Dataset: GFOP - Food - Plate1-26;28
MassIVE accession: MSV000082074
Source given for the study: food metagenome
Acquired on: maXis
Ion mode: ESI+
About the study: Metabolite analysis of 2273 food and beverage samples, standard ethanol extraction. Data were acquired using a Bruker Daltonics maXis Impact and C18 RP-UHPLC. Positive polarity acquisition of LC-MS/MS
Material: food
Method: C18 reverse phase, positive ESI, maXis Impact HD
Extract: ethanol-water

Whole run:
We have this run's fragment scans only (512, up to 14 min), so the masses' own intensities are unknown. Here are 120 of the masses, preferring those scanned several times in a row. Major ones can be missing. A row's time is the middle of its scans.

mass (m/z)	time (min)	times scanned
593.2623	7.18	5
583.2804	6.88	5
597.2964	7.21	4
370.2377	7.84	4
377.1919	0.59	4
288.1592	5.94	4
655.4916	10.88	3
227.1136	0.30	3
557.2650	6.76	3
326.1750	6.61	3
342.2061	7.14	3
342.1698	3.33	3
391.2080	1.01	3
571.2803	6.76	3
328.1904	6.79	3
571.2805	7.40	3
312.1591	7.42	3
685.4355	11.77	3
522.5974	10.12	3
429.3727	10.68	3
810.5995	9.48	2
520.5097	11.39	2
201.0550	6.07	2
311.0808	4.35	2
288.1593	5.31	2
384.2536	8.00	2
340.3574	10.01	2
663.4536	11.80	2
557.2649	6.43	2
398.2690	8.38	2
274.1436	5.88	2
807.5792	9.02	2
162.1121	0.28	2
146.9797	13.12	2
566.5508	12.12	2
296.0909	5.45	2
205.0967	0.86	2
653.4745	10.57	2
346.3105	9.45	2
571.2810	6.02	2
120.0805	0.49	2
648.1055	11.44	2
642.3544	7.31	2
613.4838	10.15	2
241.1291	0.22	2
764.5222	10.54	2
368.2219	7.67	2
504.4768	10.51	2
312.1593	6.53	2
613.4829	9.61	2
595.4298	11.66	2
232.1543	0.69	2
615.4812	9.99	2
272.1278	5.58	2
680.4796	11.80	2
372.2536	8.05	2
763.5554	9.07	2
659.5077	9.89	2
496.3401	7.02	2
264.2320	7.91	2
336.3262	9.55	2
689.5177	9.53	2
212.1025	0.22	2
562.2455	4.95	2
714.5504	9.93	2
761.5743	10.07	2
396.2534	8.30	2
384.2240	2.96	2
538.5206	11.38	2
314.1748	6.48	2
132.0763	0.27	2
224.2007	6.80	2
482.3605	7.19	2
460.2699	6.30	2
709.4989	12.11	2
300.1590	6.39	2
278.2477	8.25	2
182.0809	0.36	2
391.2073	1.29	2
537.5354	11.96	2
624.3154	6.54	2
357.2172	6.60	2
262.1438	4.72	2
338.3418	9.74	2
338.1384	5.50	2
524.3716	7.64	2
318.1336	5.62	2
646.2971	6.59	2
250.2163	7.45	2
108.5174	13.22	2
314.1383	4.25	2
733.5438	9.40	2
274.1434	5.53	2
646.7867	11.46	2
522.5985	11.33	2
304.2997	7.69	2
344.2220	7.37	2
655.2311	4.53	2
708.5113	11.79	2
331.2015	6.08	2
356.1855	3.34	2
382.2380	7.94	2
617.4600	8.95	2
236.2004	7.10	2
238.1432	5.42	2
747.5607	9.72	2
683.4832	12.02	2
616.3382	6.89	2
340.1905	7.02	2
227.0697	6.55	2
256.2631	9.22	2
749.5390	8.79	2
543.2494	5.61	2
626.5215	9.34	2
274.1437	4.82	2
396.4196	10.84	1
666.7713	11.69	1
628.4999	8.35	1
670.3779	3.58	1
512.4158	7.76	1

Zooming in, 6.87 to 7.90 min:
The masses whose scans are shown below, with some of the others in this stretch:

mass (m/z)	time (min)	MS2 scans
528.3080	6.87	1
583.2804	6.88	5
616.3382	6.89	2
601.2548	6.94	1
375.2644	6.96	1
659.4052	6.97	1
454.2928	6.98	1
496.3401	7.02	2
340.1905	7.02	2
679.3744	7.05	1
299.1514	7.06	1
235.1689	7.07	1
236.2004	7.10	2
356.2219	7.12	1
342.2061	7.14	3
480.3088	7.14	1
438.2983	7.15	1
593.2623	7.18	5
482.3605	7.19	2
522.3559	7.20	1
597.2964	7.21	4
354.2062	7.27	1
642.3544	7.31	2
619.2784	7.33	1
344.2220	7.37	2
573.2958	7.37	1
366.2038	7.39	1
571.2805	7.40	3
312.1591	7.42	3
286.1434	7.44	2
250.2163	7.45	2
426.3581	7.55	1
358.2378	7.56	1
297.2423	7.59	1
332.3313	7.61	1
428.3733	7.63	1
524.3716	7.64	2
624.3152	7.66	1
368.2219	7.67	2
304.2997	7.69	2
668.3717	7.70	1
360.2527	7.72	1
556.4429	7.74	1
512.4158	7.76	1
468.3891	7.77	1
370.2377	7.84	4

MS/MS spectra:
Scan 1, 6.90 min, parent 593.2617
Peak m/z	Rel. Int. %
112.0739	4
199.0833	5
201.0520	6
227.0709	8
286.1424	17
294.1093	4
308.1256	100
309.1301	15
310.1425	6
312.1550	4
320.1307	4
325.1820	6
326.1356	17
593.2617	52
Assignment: Best ion formula, uncertain: C34H38N2NaO6+. Confidence 0.88.
Annotated peaks: 593.2617 C34H38N2NaO6+ precursor | 326.1356 C17H21NNaO4+ | 312.1550 C17H23NNaO3+ | 310.1425 C19H20NO3+ | 308.1256 C17H19NNaO3+ | 294.1093 C16H17NNaO3+ | 286.1424 C17H20NO3+ | 227.0709 C14H11O3+ | 201.0520 C10H10NaO3+ | 199.0833 C10H12N2NaO+ | 112.0739 C4H11NNaO+

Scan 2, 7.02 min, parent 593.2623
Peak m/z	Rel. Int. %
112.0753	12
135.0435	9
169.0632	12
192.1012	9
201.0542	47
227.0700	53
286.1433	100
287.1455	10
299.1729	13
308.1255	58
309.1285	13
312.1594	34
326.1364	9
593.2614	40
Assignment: Best ion formula, uncertain: C34H38N2NaO6+. Confidence 0.88. Class: Benzodioxoles.
Annotated peaks: 593.2614 C34H38N2NaO6+ precursor | 312.1594 C19H22NO3+ | 308.1255 C17H19NNaO3+ | 299.1729 C16H24N2NaO2+ | 286.1433 C17H20NO3+ | 227.0700 C14H11O3+ | 201.0542 C12H9O3+ | 192.1012 C11H14NO2+ | 135.0435 C8H7O2+ | 112.0753 C6H10NO+

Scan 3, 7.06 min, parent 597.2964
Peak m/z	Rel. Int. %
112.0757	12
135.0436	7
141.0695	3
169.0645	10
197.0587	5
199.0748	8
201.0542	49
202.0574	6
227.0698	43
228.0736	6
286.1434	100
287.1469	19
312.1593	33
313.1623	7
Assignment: Ion formula C36H41N2O6+; adduct and structure open. Confidence 0.98.
Annotated peaks: 312.1593 C19H22NO3+ | 286.1434 C17H20NO3+ | 227.0698 C14H11O3+ | 201.0542 C12H9O3+ | 199.0748 C13H11O2+ | 197.0587 C13H9O2+ | 169.0645 C12H9O+ | 135.0436 C8H7O2+ | 112.0757 C6H10NO+

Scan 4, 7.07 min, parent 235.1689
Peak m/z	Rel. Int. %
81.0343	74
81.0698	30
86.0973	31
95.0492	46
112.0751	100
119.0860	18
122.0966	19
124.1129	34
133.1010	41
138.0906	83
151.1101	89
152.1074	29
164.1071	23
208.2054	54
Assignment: Fragments with one fitting formula: 164.1071 C10H14NO+, 133.1010 C10H13+, 119.0860 C9H11+, 95.0492 C6H7O+, 81.0698 C6H9+.

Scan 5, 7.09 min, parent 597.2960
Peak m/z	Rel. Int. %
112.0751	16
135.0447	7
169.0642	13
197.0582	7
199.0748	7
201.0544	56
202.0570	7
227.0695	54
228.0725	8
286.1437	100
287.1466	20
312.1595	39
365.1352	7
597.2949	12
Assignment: Ion C36H41N2O6+, likely [M+H]+ of C36H40N2O6; structure open. Confidence 0.97.
Annotated peaks: 597.2949 C36H41N2O6+ precursor | 312.1595 C19H22NO3+ | 286.1437 C17H20NO3+ | 227.0695 C14H11O3+ | 201.0544 C12H9O3+ | 199.0748 C13H11O2+ | 197.0582 C13H9O2+ | 169.0642 C12H9O+ | 135.0447 C8H7O2+ | 112.0751 C6H10NO+
Possible structures for C36H40N2O6 [M+H]+ (probability): O=C(C=CC1C(C=Cc2ccc3c(c2)OCO3)C(C=Cc2ccc3c(c2)OCO3)C1C(=O)N1CCCCC1)N1CCCCC1: 0.10 | O=C(C=CC1C(C=Cc2ccc3c(c2)OCO3)C(C=CC(=O)N2CCCCC2)C1c1ccc2c(c1)OCO2)N1CCCCC1 (in silico): 0.08 | Pipercyclobutanamide B, O=C(C=CC1C(C=CC=Cc2ccc3c(c2)OCO3)C(C(=O)N2CCCCC2)C1c1ccc2c(c1)OCO2)N1CCCCC1: 0.06 | other: 0.76

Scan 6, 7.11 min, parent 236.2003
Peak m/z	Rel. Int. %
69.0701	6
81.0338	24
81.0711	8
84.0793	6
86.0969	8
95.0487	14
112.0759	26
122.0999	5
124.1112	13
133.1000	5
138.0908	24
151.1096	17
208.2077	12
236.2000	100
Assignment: Likely the lipid FA 10:2 amide of piperidine (C15H25NO, [M+H]+). Confidence 0.75.
Annotated peaks: 236.2000 C15H26NO+ precursor | 138.0908 C8H12NO+ (C7H14 lost) | 133.1000 C10H13+ | 124.1112 C8H14N+ | 112.0759 C6H10NO+ | 95.0487 C6H7O+ | 86.0969 C5H12N+ | 81.0338 C5H5O+ | 69.0701 C5H9+

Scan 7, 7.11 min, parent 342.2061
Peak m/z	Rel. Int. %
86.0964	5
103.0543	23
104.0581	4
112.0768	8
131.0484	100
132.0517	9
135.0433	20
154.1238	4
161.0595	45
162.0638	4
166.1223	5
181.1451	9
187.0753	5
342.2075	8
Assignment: Ion formula C21H28NO3+; adduct and structure open. Confidence 1.00.
Annotated peaks: 342.2075 C21H28NO3+ precursor | 187.0753 C12H11O2+ | 166.1223 C10H16NO+ | 161.0595 C10H9O2+ | 135.0433 C8H7O2+ | 131.0484 C9H7O+ | 103.0543 C8H7+ | 86.0964 C5H12N+

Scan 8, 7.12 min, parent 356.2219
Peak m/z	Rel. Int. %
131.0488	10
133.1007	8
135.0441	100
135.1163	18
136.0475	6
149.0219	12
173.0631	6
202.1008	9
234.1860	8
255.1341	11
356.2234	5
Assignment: Ion formula C22H30NO3+; adduct and structure open. Confidence 1.00.
Annotated peaks: 356.2234 C22H30NO3+ precursor | 149.0219 C8H5O3+ | 135.1163 C10H15+ | 135.0441 C8H7O2+ | 133.1007 C10H13+ | 131.0488 C9H7O+

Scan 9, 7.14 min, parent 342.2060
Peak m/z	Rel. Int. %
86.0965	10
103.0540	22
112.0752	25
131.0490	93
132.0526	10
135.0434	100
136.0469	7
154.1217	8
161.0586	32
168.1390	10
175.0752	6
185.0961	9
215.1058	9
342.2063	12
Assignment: Ion formula C21H28NO3+; adduct and structure open. Confidence 1.00.
Annotated peaks: 342.2063 C21H28NO3+ precursor | 215.1058 C14H15O2+ | 185.0961 C13H13O+ | 175.0752 C11H11O2+ | 161.0586 C10H9O2+ | 154.1217 C9H16NO+ | 135.0434 C8H7O2+ | 131.0490 C9H7O+ | 112.0752 C6H10NO+ | 103.0540 C8H7+ | 86.0965 C5H12N+

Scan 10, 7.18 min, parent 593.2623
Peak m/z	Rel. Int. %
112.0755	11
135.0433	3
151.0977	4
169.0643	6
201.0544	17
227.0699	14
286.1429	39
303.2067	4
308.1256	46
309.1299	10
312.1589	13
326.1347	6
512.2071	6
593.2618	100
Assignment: Best ion formula, uncertain: C34H38N2NaO6+. Confidence 0.88.
Annotated peaks: 593.2618 C34H38N2NaO6+ precursor | 512.2071 C31H30NO6+ (C3H8NNa lost) | 326.1347 C17H21NNaO4+ | 312.1589 C19H22NO3+ | 308.1256 C17H19NNaO3+ | 286.1429 C17H20NO3+ | 227.0699 C14H11O3+ | 201.0544 C12H9O3+ | 169.0643 C12H9O+ | 135.0433 C8H7O2+ | 112.0755 C6H10NO+

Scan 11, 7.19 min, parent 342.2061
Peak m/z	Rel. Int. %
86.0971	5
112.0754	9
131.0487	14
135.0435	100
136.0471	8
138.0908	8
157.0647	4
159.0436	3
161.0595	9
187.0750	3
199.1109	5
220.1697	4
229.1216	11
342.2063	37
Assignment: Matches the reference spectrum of Pipernonaline. Formula C21H27NO3, ion [M+H]+, structure O=C(C=CCCCCC=Cc1ccc2c(c1)OCO2)N1CCCCC1.
Annotated peaks: 342.2063 C21H28NO3+ precursor | 229.1216 C15H17O2+ | 220.1697 C14H22NO+ | 199.1109 C14H15O+ | 187.0750 C12H11O2+ | 161.0595 C10H9O2+ | 159.0436 C10H7O2+ | 157.0647 C11H9O+ | 138.0908 C8H12NO+ | 135.0435 C8H7O2+ | 131.0487 C9H7O+ | 112.0754 C6H10NO+ | 86.0971 C5H12N+

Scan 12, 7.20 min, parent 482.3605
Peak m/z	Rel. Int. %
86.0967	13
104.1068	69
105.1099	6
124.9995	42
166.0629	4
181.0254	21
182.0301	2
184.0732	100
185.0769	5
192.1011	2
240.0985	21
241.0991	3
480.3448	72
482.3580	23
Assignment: C24H52NO6P, [M+H]+: LPC O-16:0 or an isomer (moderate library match).
Annotated peaks: 482.3580 C24H53NO6P+ precursor | 184.0732 C5H15NO4P+ | 166.0629 C5H13NO3P+ | 124.9995 C2H6O4P+ | 104.1068 C5H14NO+ | 86.0967 C5H12N+

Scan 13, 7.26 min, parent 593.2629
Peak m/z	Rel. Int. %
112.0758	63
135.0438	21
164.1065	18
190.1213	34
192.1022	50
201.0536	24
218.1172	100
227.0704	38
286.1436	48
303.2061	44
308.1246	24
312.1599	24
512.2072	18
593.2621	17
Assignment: Best ion formula, uncertain: C34H38N2NaO6+. This scan alone may not settle the call. Confidence 0.86.
Annotated peaks: 593.2621 C34H38N2NaO6+ precursor | 512.2072 C31H30NO6+ (C3H8NNa lost) | 312.1599 C19H22NO3+ | 308.1246 C17H19NNaO3+ | 286.1436 C17H20NO3+ | 227.0704 C14H11O3+ | 218.1172 C13H16NO2+ | 201.0536 C12H9O3+ | 192.1022 C11H14NO2+ | 190.1213 C12H16NO+ | 164.1065 C10H14NO+ | 135.0438 C8H7O2+ | 112.0758 C6H10NO+

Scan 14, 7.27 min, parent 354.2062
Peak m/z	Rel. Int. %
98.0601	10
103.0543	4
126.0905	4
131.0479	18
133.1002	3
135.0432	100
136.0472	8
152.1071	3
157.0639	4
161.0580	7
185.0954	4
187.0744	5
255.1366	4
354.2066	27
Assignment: Ion formula C22H28NO3+; adduct and structure open. Confidence 1.00.
Annotated peaks: 354.2066 C22H28NO3+ precursor | 255.1366 C17H19O2+ (C5H9NO lost) | 187.0744 C12H11O2+ | 157.0639 C11H9O+ | 135.0432 C8H7O2+ | 131.0479 C9H7O+ | 98.0601 C5H8NO+

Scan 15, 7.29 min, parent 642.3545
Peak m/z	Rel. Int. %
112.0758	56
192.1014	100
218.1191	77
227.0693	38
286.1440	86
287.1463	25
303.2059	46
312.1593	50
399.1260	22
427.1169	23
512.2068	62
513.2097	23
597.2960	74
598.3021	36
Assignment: Best ion formula, uncertain: C38H48N3O6+. Confidence 0.60.
Annotated peaks: 597.2960 C36H41N2O6+ (C2H7N lost) | 512.2068 C31H30NO6+ | 427.1169 C26H19O6+ | 312.1593 C19H22NO3+ | 303.2059 C18H27N2O2+ | 286.1440 C17H20NO3+ | 227.0693 C14H11O3+ | 192.1014 C11H14NO2+ | 112.0758 C6H10NO+

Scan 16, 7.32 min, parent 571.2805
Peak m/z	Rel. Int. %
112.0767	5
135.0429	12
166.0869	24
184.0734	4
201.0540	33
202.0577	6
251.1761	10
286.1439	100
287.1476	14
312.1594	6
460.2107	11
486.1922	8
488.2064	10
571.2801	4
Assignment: Ion formula C34H39N2O6+; adduct and structure open. Confidence 1.00. Class: Benzodioxoles.
Annotated peaks: 571.2801 C34H39N2O6+ precursor | 488.2064 C29H30NO6+ (C5H9N lost) | 460.2107 C28H30NO5+ | 312.1594 C19H22NO3+ | 286.1439 C17H20NO3+ | 251.1761 C14H23N2O2+ | 201.0540 C12H9O3+ | 135.0429 C8H7O2+

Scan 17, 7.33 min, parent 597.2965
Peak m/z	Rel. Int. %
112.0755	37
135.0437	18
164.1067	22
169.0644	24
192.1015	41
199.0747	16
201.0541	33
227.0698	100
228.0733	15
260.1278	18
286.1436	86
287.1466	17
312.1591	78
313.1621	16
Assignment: Ion C36H41N2O6+, likely [M+H]+ of C36H40N2O6; structure open. Confidence 0.98.
Annotated peaks: 312.1591 C19H22NO3+ | 286.1436 C17H20NO3+ | 260.1278 C15H18NO3+ | 227.0698 C14H11O3+ | 201.0541 C12H9O3+ | 199.0747 C13H11O2+ | 192.1015 C11H14NO2+ | 169.0644 C12H9O+ | 164.1067 C10H14NO+ | 135.0437 C8H7O2+ | 112.0755 C6H10NO+
Possible structures for C36H40N2O6 [M+H]+ (probability): O=C(C1C=CC(C=Cc2ccc3c(c2)OCO3)C(C=Cc2ccc3c(c2)OCO3)C1C(=O)N1CCCCC1)N1CCCCC1: 0.07 | Pipercyclobutanamide B, O=C(C=CC1C(C=CC=Cc2ccc3c(c2)OCO3)C(C(=O)N2CCCCC2)C1c1ccc2c(c1)OCO2)N1CCCCC1: 0.05 | O=C(C=CC1C(C=Cc2ccc3c(c2)OCO3)C(C=Cc2ccc3c(c2)OCO3)C1C(=O)N1CCCCC1)N1CCCCC1: 0.04 | O=C(C=CC1C(C=Cc2ccc3c(c2)OCO3)C(C=CC(=O)N2CCCCC2)C1c1ccc2c(c1)OCO2)N1CCCCC1 (in silico): 0.04 | other: 0.80

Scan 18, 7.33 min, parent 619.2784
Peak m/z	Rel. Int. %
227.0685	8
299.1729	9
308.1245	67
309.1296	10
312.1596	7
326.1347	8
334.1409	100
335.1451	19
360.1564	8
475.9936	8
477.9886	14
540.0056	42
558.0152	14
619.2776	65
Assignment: Ion C36H40N2NaO6+, likely [M+Na]+ of C36H40N2O6; structure open. Another ion of the same compound would help confirm this. Confidence 0.91.
Annotated peaks: 619.2776 C36H40N2NaO6+ precursor | 360.1564 C21H23NNaO3+ | 334.1409 C19H21NNaO3+ | 326.1347 C17H21NNaO4+ | 312.1596 C19H22NO3+ | 308.1245 C17H19NNaO3+ | 299.1729 C16H24N2NaO2+

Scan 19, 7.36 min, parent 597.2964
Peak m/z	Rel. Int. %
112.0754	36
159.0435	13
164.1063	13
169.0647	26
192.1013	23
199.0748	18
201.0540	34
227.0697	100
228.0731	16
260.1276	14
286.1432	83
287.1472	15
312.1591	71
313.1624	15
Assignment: Ion C36H41N2O6+, likely [M+H]+ of C36H40N2O6; structure open. Confidence 0.98. Class: Benzodioxoles.
Annotated peaks: 312.1591 C19H22NO3+ | 286.1432 C17H20NO3+ | 260.1276 C15H18NO3+ | 227.0697 C14H11O3+ | 201.0540 C12H9O3+ | 199.0748 C13H11O2+ | 192.1013 C11H14NO2+ | 169.0647 C12H9O+ | 164.1063 C10H14NO+ | 159.0435 C10H7O2+ | 112.0754 C6H10NO+
Possible structures for C36H40N2O6 [M+H]+ (probability): O=C(C1C=CC(C=Cc2ccc3c(c2)OCO3)C(C=Cc2ccc3c(c2)OCO3)C1C(=O)N1CCCCC1)N1CCCCC1: 0.07 | Pipercyclobutanamide B, O=C(C=CC1C(C=CC=Cc2ccc3c(c2)OCO3)C(C(=O)N2CCCCC2)C1c1ccc2c(c1)OCO2)N1CCCCC1: 0.05 | O=C(C=CC1C(C=Cc2ccc3c(c2)OCO3)C(C=Cc2ccc3c(c2)OCO3)C1C(=O)N1CCCCC1)N1CCCCC1: 0.04 | O=C(C=CC1C(C=Cc2ccc3c(c2)OCO3)C(C=CC(=O)N2CCCCC2)C1c1ccc2c(c1)OCO2)N1CCCCC1 (in silico): 0.04 | other: 0.80

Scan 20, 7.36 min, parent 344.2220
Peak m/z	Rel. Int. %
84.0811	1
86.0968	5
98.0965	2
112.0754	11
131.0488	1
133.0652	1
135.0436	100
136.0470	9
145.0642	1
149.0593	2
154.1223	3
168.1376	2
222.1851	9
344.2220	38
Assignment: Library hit: Piperolein B; C21H29NO3; [M+H]+; O1COc2cc(C=CCCCCCCC(=O)N3CCCCC3)ccc21.
Annotated peaks: 344.2220 C21H30NO3+ precursor | 222.1851 C14H24NO+ | 154.1223 C9H16NO+ | 145.0642 C10H9O+ | 135.0436 C8H7O2+ | 133.0652 C9H9O+ | 131.0488 C9H7O+ | 112.0754 C6H10NO+ | 98.0965 C6H12N+ | 86.0968 C5H12N+ | 84.0811 C5H10N+ tetrahydropyridinium (piperidine type)

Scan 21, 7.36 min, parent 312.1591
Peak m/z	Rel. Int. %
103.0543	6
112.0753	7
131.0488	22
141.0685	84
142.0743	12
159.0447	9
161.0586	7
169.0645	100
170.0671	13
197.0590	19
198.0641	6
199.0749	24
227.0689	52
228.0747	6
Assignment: Ion formula C19H22NO3+; adduct and structure open. Confidence 1.00. Class: Benzodioxoles.
Annotated peaks: 227.0689 C14H11O3+ (C5H11N lost) | 199.0749 C13H11O2+ | 197.0590 C13H9O2+ | 169.0645 C12H9O+ | 161.0586 C10H9O2+ | 131.0488 C9H7O+ | 112.0753 C6H10NO+ | 103.0543 C8H7+

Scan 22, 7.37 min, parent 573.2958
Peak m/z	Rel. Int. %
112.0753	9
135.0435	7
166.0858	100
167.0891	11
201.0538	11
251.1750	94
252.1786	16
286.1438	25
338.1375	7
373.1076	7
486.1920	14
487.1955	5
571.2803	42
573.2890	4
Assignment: Ion C34H41N2O6+, likely [M+H]+ of C34H40N2O6; structure open. Confidence 0.97. Class: Benzodioxoles.
Annotated peaks: 573.2890 C34H41N2O6+ precursor | 486.1920 C29H28NO6+ (C5H13N lost) | 373.1076 C23H17O5+ | 338.1375 C20H20NO4+ | 286.1438 C17H20NO3+ | 251.1750 C14H23N2O2+ | 201.0538 C12H9O3+ | 166.0858 C9H12NO2+ | 135.0435 C8H7O2+ | 112.0753 C6H10NO+
Possible structures for C34H40N2O6 [M+H]+ (probability): O=C(C1C=CC(c2ccc3c(c2)OCO3)C(C(=O)N2CCCCC2)C1CCc1ccc2c(c1)OCO2)N1CCCCC1: 0.05 | O=C(C1C(C=Cc2ccc3c(c2)OCO3)C(CCc2ccc3c(c2)OCO3)C1C(=O)N1CCCCC1)N1CCCCC1 (in silico): 0.04 | O=C(C=CC1C(CCc2ccc3c(c2)OCO3)C(C(=O)N2CCCCC2)C1c1ccc2c(c1)OCO2)N1CCCCC1: 0.03 | other: 0.88

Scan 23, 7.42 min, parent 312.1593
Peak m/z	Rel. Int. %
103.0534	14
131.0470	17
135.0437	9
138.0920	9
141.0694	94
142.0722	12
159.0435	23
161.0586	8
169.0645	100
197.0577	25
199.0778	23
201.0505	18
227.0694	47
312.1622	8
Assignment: Fragments with one fitting formula: 141.0694 C11H9+, 103.0534 C8H7+.

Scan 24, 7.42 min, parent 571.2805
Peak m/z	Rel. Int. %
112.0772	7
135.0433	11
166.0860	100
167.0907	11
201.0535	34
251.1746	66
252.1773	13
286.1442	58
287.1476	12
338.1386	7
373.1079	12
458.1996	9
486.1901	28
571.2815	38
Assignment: Ion formula C34H39N2O6+; adduct and structure open. Confidence 0.97.
Annotated peaks: 571.2815 C34H39N2O6+ precursor | 486.1901 C29H28NO6+ (C5H11N lost) | 373.1079 C23H17O5+ | 338.1386 C20H20NO4+ | 286.1442 C17H20NO3+ | 251.1746 C14H23N2O2+ | 201.0535 C12H9O3+ | 166.0860 C9H12NO2+ | 135.0433 C8H7O2+

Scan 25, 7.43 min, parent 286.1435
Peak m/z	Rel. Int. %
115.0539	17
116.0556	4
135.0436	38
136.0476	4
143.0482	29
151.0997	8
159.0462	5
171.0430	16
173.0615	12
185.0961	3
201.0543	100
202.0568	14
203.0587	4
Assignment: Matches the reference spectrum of Piperine. Formula C17H19NO3, ion [M+H]+, structure O=C(C=CC=Cc1ccc2c(c1)OCO2)N1CCCCC1.
Annotated peaks: 201.0543 C12H9O3+ (C5H11N lost) | 171.0430 C11H7O2+ | 143.0482 C10H7O+ | 135.0436 C8H7O2+ | 115.0539 C9H7+

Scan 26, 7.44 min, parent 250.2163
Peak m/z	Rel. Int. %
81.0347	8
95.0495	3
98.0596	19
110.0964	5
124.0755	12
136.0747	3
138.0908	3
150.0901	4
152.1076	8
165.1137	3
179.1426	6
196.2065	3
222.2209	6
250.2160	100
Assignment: Tentatively the lipid FA 12:2 amide of pyrrolidine (C16H27NO, [M+H]+). Confidence 0.68.
Annotated peaks: 250.2160 C16H28NO+ precursor | 222.2209 C15H28N+ (CO lost) | 196.2065 C13H26N+ (C3H2O lost) | 179.1426 C12H19O+ (C4H9N lost) | 165.1137 C10H15NO+• | 150.0901 C9H12NO+ | 138.0908 C8H12NO+ | 136.0747 C8H10NO+ | 124.0755 C7H10NO+ | 110.0964 C7H12N+ | 98.0596 C5H8NO+ | 95.0495 C6H7O+

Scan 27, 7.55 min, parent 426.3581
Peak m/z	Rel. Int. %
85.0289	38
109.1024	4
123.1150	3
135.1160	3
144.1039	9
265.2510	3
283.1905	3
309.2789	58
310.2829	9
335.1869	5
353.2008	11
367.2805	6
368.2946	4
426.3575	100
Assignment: Ion formula C25H48NO4+; adduct and structure open. This scan alone may not settle the call. Confidence 0.98.
Annotated peaks: 426.3575 C25H48NO4+ precursor | 309.2789 C20H37O2+ | 283.1905 C16H27O4+ | 265.2510 C18H33O+ | 135.1160 C10H15+ | 85.0289 C4H5O2+

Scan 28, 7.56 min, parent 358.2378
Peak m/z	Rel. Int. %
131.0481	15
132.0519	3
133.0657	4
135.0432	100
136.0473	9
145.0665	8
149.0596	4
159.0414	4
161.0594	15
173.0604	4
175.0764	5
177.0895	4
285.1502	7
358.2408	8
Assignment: Ion formula C22H32NO3+; adduct and structure open. Confidence 1.00. Class: Benzodioxoles.
Annotated peaks: 358.2408 C22H32NO3+ precursor | 161.0594 C10H9O2+ | 149.0596 C9H9O2+ | 135.0432 C8H7O2+ | 131.0481 C9H7O+

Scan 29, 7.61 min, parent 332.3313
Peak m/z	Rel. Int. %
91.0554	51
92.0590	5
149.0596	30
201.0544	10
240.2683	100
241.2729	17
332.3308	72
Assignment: Ion formula C23H42N+; adduct and structure open. Confidence 1.00. Class: Benzene and substituted derivatives.
Annotated peaks: 332.3308 C23H42N+ precursor | 240.2683 C16H34N+ (C7H8 lost)

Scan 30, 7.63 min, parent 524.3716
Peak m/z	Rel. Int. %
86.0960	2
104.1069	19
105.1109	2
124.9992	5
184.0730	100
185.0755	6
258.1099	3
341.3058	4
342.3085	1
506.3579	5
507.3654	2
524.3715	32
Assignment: lysophosphatidylcholine; LPC 18:0; C26H54NO7P; [M+H]+. The spectrum gives chain length, not branching or attachment site.
Annotated peaks: 524.3715 C26H55NO7P+ precursor | 506.3579 C26H53NO6P+ (H2O lost) | 341.3058 C21H41O3+ | 184.0730 C5H15NO4P+ | 124.9992 C2H6O4P+ | 104.1069 C5H14NO+

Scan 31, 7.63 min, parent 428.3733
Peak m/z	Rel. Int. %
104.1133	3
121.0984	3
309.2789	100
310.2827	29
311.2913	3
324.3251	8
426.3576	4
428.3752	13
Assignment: [M]+ of C25H50NO4; a weak lead is CCCCCCCCC=CCCCCCCCC(=O)OCC[N+](C)(CCO)CCO or something close to it. Confidence 0.59.
Annotated peaks: 428.3752 C25H50NO4+ precursor | 324.3251 C21H42NO+ | 309.2789 C20H37O2+

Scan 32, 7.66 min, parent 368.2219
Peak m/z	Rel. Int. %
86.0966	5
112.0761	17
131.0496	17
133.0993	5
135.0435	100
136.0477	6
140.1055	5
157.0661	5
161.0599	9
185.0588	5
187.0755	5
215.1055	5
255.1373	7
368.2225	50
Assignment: Ion formula C23H30NO3+; adduct and structure open. Confidence 0.99. Class: Benzodioxoles.
Annotated peaks: 368.2225 C23H30NO3+ precursor | 255.1373 C17H19O2+ | 215.1055 C14H15O2+ | 187.0755 C12H11O2+ | 185.0588 C12H9O2+ | 161.0599 C10H9O2+ | 135.0435 C8H7O2+ | 131.0496 C9H7O+ | 112.0761 C6H10NO+ | 86.0966 C5H12N+

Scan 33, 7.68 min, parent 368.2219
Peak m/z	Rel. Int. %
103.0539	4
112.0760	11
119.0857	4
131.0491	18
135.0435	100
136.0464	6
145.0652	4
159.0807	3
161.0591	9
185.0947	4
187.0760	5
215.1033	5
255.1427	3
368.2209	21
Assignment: Ion formula C23H30NO3+; adduct and structure open. Confidence 0.99. Class: Benzodioxoles.
Annotated peaks: 368.2209 C23H30NO3+ precursor | 161.0591 C10H9O2+ | 145.0652 C10H9O+ | 135.0435 C8H7O2+ | 131.0491 C9H7O+ | 119.0857 C9H11+ | 112.0760 C6H10NO+

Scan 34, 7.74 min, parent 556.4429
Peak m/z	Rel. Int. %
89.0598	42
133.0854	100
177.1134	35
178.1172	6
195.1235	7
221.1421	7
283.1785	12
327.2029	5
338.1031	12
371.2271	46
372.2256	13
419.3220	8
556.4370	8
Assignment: Ion formula C28H62NO9+; adduct and structure open. Confidence 1.00.
Annotated peaks: 556.4370 C28H62NO9+ precursor | 371.2271 C16H35O9+ | 283.1785 C15H25NO4+• | 177.1134 C11H15NO+• | 133.0854 C6H13O3+ | 89.0598 C4H9O2+

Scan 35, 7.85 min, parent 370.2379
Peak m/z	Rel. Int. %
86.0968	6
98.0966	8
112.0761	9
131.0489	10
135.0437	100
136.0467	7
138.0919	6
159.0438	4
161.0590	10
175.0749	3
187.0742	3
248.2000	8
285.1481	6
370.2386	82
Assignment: Ion formula C23H32NO3+; adduct and structure open. Confidence 1.00.
Annotated peaks: 370.2386 C23H32NO3+ precursor | 285.1481 C18H21O3+ (C5H11N lost) | 248.2000 C16H26NO+ | 161.0590 C10H9O2+ | 138.0919 C8H12NO+ | 135.0437 C8H7O2+ | 131.0489 C9H7O+ | 112.0761 C6H10NO+ | 98.0966 C6H12N+ | 86.0968 C5H12N+

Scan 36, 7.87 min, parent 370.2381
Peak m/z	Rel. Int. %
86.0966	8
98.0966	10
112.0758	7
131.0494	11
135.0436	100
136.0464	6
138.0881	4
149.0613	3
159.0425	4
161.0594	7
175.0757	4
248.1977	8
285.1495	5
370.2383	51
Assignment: Ion formula C23H32NO3+; adduct and structure open. Confidence 1.00.
Annotated peaks: 370.2383 C23H32NO3+ precursor | 161.0594 C10H9O2+ | 135.0436 C8H7O2+ | 131.0494 C9H7O+ | 112.0758 C6H10NO+ | 98.0966 C6H12N+ | 86.0966 C5H12N+

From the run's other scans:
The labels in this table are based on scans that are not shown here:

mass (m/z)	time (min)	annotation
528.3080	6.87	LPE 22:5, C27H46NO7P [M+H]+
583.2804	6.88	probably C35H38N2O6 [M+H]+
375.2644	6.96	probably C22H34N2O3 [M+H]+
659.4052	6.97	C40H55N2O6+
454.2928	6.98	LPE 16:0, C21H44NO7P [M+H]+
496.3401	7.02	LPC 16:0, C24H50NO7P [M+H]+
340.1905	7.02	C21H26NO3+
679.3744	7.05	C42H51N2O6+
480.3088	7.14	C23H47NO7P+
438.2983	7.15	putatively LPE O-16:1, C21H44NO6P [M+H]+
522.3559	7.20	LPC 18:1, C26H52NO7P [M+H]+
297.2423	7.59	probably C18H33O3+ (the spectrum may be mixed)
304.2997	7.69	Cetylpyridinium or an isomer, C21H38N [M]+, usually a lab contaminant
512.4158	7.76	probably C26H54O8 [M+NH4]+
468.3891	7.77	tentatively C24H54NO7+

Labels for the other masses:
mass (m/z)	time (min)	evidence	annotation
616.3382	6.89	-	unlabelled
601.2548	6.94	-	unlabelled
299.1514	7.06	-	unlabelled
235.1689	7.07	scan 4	unlabelled
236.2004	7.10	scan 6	likely FA 10:2 amide of piperidine, C15H25NO [M+H]+
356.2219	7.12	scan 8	C22H30NO3+
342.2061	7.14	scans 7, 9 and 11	putatively Pipernonaline, C21H27NO3 [M+H]+
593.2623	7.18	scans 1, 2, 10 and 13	tentatively C34H38N2NaO6+
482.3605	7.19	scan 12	tentatively LPC O-16:0 or an isomer, C24H52NO6P [M+H]+
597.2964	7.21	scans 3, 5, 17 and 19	probably C36H40N2O6 [M+H]+
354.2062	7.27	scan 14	C22H28NO3+
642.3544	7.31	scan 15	tentatively C38H48N3O6+
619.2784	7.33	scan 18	probably C36H40N2O6 [M+Na]+
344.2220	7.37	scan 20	putatively Piperolein B, C21H29NO3 [M+H]+
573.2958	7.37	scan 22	probably C34H40N2O6 [M+H]+
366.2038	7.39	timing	probably [M+Na]+ of the molecule that gives 344.2220 (putatively Piperolein B)
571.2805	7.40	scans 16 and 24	C34H39N2O6+
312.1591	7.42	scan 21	C19H22NO3+
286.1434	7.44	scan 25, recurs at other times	putatively Piperine, C17H19NO3 [M+H]+ (perhaps background, or a peak's tail)
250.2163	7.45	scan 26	tentatively FA 12:2 amide of pyrrolidine, C16H27NO [M+H]+
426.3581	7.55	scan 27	probably C25H48NO4+
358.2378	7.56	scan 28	C22H32NO3+
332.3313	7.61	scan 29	C23H42N+
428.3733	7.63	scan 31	tentatively CCCCCCCCC=CCCCCCCCC(=O)OCC[N+](C)(CCO)CCO or an isomer, C25H50NO4 [M]+, usually a lab contaminant
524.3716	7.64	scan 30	LPC 18:0, C26H54NO7P [M+H]+
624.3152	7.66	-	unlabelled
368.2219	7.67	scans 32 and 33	C23H30NO3+
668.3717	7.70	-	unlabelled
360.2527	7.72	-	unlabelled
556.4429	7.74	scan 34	C28H62NO9+
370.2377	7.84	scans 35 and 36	C23H32NO3+

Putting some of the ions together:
- At 7.37 min, 2 masses probably come from one molecule, putatively Piperolein B (C21H29NO3): 344.2220 [M+H]+ and 366.2038 [M+Na]+.